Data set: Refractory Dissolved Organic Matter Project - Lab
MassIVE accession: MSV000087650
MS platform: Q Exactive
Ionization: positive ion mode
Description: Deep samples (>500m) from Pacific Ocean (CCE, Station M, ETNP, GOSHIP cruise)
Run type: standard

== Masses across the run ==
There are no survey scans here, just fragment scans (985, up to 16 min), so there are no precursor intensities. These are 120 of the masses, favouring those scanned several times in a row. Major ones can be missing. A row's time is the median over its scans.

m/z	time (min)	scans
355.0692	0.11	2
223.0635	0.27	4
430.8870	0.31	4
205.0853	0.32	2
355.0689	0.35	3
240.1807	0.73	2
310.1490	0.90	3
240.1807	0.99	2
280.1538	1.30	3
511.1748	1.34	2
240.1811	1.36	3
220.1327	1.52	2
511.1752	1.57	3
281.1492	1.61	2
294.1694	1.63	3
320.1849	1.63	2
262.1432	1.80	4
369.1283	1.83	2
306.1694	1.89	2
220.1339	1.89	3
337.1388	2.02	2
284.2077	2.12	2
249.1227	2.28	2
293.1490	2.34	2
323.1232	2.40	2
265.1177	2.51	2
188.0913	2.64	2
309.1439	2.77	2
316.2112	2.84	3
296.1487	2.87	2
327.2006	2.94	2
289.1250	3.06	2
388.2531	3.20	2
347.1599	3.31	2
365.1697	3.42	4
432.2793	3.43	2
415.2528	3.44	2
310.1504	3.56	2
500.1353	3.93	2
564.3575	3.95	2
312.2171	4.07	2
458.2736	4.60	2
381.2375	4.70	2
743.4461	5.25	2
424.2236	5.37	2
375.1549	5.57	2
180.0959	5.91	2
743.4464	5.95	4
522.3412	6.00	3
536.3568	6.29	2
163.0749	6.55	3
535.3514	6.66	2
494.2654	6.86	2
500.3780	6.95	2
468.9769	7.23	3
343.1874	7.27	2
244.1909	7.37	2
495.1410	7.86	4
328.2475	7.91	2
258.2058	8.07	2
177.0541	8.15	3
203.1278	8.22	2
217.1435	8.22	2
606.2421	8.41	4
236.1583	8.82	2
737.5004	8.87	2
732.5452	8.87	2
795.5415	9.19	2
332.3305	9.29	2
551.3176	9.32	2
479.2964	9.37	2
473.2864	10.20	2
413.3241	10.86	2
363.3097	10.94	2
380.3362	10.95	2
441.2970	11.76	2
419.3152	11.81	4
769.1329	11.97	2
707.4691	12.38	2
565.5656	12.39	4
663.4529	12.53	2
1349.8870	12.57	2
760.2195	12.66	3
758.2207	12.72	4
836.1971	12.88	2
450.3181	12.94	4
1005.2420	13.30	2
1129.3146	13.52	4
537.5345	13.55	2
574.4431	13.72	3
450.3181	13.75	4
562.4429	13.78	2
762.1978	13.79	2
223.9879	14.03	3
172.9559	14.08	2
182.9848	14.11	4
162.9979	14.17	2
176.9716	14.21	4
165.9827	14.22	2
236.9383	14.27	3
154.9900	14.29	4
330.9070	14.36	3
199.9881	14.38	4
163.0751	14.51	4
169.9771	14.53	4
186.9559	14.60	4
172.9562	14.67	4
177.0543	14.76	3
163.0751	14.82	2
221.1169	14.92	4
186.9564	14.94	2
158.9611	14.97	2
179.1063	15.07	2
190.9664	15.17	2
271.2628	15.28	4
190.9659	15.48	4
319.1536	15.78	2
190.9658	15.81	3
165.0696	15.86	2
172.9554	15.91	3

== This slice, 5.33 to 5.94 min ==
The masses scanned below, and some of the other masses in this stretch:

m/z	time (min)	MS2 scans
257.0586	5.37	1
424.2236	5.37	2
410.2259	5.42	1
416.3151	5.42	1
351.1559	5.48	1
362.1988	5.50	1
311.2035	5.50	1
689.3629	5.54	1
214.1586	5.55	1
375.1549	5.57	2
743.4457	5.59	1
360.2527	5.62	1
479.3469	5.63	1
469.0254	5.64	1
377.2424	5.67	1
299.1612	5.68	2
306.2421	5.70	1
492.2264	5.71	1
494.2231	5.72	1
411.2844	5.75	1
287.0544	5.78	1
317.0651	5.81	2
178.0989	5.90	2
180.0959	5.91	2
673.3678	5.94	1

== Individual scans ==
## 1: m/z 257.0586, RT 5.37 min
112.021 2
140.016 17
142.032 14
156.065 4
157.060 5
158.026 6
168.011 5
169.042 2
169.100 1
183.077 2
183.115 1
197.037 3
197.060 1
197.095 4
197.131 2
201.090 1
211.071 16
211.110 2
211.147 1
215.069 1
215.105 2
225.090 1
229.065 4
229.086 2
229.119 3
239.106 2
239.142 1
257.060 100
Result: Mass differences fit C2H4O2 to 197.037. Ranked ion formulas (unconfirmed): C10H13N2O4S+, score 0.75. If right, neutral C10H12N2O4S, [M+H]+. If C10H13N2O4S+: fragments: 211.071 C9H11N2O4+, 197.037 C8H9N2O2S+, 183.077 C8H11N2O3+, 169.042 C7H9N2OS+, 168.011 C7H6NO2S+, 158.026 C6H8NO2S+, 157.060 C6H9N2O3+, 156.065 C7H10NO3+, 142.032 C6H8NOS+, 140.016 C6H6NOS+, 112.021 C5H6NS+.

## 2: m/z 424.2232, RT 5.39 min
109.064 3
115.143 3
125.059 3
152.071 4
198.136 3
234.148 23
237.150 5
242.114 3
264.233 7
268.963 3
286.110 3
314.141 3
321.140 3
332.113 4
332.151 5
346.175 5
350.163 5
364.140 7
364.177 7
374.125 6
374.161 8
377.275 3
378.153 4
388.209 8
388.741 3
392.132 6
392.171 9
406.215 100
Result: Best ion formula, uncertain: C23H35ClNO4+. This scan alone may not settle the call.

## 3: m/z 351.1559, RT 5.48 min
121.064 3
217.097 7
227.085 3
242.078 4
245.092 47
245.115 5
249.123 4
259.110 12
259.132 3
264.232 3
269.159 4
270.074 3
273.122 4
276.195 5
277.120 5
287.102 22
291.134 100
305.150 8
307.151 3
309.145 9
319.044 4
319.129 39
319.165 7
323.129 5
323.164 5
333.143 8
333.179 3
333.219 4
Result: Mass differences fit CH4O to 319.129, C2H4O2 to 291.134.

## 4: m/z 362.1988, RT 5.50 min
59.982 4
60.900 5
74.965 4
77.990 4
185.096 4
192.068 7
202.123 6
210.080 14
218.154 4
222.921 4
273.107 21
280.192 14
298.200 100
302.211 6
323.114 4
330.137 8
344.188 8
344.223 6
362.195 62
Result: Ranked ion formulas (unconfirmed): C17H32NO5S+, score 0.25.

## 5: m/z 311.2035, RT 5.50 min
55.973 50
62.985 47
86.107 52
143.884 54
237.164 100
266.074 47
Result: Best ion formula, uncertain: C18H31O2S+. This scan alone may not settle the call.

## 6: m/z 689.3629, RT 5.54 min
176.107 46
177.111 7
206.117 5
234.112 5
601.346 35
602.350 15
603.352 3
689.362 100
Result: Ranked ion formulas (unconfirmed): C36H53N2O11+, score 0.28.

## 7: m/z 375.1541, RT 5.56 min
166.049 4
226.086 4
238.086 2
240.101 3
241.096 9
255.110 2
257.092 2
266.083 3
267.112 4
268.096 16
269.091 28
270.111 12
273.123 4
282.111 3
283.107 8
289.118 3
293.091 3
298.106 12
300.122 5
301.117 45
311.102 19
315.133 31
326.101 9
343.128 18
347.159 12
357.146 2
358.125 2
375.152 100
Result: C19H23N2O6+; most likely C19H22N2O6 as [M+H]+. No structure assigned. Confidence 0.91.
Peaks: 166.049: C8H8NO3+; 226.086: C14H12NO2+ (C5H11NO4 lost); 238.086: C15H12NO2+ (C4H11NO4 lost); 240.101: C15H14NO2+ (C4H9NO4 lost); 241.096: C14H13N2O2+ (C5H10O4 lost); 267.112: C16H15N2O2+ (C3H8O4 lost); 268.096: C16H14NO3+ (C3H9NO3 lost); 269.091: C15H13N2O3+ (C4H10O3 lost); 270.111: C16H16NO3+ (C3H7NO3 lost); 273.123: C15H17N2O3+ (C4H6O3 lost); 282.111: C17H16NO3+ (C2H7NO3 lost); 283.107: C16H15N2O3+ (C3H8O3 lost); 289.118: C15H17N2O4+ (C4H6O2 lost); 293.091: C17H13N2O3+; 298.106: C17H16NO4+ (C2H7NO2 lost); 300.122: C17H18NO4+ (C2H5NO2 lost); 301.117: C16H17N2O4+ (C3H6O2 lost); 311.102: C17H15N2O4+; 315.133: C17H19N2O4+ (C2H4O2 lost); 326.101: C18H16NO5+; 343.128: C18H19N2O5+ (CH4O lost); 347.159: C18H23N2O5+ (CO lost); 375.152: C19H23N2O6+ precursor

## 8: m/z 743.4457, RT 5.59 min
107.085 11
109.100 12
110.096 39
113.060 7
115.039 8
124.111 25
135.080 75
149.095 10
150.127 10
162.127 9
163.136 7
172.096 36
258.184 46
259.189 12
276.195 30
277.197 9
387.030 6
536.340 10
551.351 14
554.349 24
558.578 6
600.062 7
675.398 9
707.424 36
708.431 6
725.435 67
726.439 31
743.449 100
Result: Mass differences fit H2O to 725.435, 2 H2O to 707.424. By mass alone: 172.096 C8H14NO3+, 162.127 C11H16N+, 150.127 C10H16N+, 149.095 C10H13O+, 135.080 C9H11O+, 124.111 C8H14N+, 115.039 C5H7O3+, 113.060 C6H9O2+, 110.096 C7H12N+, 109.100 C8H13+, 107.085 C8H11+.

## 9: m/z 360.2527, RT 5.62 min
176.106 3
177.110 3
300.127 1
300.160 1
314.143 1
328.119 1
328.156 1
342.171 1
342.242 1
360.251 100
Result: C22H34NO3+; most likely C22H33NO3 as [M+H]+. No structure assigned.

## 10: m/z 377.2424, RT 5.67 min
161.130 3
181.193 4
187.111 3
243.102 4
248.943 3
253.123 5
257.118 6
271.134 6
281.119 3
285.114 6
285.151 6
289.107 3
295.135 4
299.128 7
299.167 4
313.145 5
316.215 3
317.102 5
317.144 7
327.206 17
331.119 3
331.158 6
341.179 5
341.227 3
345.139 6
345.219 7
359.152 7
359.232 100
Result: Mass differences fit H2O to 359.232. Ranked ion formulas (unconfirmed): C21H33N2O4+, score 0.90. If right, neutral C21H32N2O4, [M+H]+. If C21H33N2O4+: assigned product ions: 359.232 C21H31N2O3+, 327.206 C20H27N2O2+.

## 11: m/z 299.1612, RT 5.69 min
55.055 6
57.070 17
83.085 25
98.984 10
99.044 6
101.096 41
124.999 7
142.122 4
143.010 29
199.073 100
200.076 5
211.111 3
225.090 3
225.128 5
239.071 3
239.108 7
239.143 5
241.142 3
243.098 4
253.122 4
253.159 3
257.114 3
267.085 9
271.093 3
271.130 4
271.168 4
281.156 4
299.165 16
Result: Level 3: C12H27O6P | [M+H]+ | Bis(2-butoxyethyl) hydrogen phosphate or isomer | CCCCOCCOP(=O)(O)OCCOCCCC.
Peaks: 55.055: C4H7+; 57.070: C4H9+; 83.085: C6H11+; 98.984: H4O4P+; 101.096: C6H13O+ (C6H15O5P lost); 143.010: C2H8O5P+ (C10H20O lost); 199.073: C6H16O5P+ (C6H12O lost); 243.098: C8H20O6P+ (C4H8 lost)

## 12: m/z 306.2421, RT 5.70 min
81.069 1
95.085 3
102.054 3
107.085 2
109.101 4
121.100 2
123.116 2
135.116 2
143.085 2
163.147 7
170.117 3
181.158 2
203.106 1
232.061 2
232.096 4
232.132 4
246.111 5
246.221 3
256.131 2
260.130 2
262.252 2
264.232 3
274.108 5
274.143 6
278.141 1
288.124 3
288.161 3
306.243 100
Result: The ion is C19H32NO2+.

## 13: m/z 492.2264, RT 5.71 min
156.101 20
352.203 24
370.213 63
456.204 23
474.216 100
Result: Mass differences fit H2O to 474.216, 2 H2O to 456.204. Ranked ion formulas (unconfirmed): C22H40NO7P2+, score 0.66. If right, neutral C22H39NO7P2, [M+H]+. If C22H40NO7P2+: assigned ions: 474.216 C22H38NO6P2+, 456.204 C22H36NO5P2+, 370.213 C19H33NO4P+, 352.203 C19H31NO3P+, 156.101 C8H14NO2+.

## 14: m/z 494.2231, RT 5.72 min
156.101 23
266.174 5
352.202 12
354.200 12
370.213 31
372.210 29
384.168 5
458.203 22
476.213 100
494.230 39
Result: Mass differences fit H2O to 476.213. By mass alone: 156.101 C8H14NO2+.

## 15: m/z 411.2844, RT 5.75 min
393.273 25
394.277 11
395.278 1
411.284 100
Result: C22H39N2O5+; most likely C22H38N2O5 as [M+H]+. No structure assigned. Confidence 0.75.
Peaks: 393.273: C22H37N2O4+ (H2O lost); 411.284: C22H39N2O5+ precursor

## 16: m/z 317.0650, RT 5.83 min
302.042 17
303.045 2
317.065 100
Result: The ion is C16H13O7+. Confidence 1.00. Class: Flavonoids.
Peaks: 302.042: C15H10O7+•; 317.065: C16H13O7+ precursor

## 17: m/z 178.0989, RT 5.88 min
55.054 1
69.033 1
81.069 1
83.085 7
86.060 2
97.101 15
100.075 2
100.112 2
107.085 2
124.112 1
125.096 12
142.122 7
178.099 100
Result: [M+H]+ of C8H16ClNO; best candidate, uncertain: 8-chlorooctanamide, NC(=O)CCCCCCCCl. Confidence 0.64. Class: Fatty Acyls.
Peaks: 55.054: C4H7+ (C4H10ClNO lost); 69.033: C4H5O+; 83.085: C6H11+ (C2H6ClNO lost); 86.060: C4H8NO+ (C4H9Cl lost); 97.101: C7H13+ (CH4ClNO lost); 100.075: C5H10NO+ (C3H7Cl lost); 100.112: C6H14N+ (C2H3ClO lost); 142.122: C8H16NO+ (HCl lost); 178.099: C8H17ClNO+ precursor
Structure candidates for C8H16ClNO [M+H]+, most likely first: 8-chlorooctanamide, NC(=O)CCCCCCCCl: 0.64; not listed: 0.36

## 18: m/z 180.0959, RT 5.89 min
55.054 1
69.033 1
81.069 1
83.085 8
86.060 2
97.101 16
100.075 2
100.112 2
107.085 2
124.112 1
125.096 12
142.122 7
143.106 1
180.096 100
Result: [M+H]+ of C8H16ClNO; best candidate, uncertain: 8-chlorooctanamide, NC(=O)CCCCCCCCl. The selected precursor is its M+2 isotope peak. Confidence 0.56.

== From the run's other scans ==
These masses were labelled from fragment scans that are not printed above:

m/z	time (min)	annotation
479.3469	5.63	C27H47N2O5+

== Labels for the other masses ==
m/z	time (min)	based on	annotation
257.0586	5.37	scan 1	unassigned
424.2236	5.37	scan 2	tentatively C23H35ClNO4+
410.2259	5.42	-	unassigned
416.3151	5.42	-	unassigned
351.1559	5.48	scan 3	unassigned
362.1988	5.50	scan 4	unassigned
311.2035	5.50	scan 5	tentatively C18H31O2S+
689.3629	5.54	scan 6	unassigned
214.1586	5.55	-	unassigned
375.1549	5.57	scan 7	probably C19H22N2O6 [M+H]+
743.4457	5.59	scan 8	unassigned
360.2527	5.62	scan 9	probably C22H33NO3 [M+H]+
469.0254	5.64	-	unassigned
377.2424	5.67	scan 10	unassigned
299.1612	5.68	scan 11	tentatively Bis(2-butoxyethyl) hydrogen phosphate or an isomer, C12H27O6P [M+H]+, usually a lab contaminant
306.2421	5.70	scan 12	probably C19H32NO2+
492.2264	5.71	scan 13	unassigned
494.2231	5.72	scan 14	unassigned
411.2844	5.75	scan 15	probably C22H38N2O5 [M+H]+
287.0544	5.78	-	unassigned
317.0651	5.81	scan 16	C16H13O7+
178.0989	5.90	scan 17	tentatively 8-chlorooctanamide, C8H16ClNO [M+H]+
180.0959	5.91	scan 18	perhaps an isotope peak of C8H17ClNO+
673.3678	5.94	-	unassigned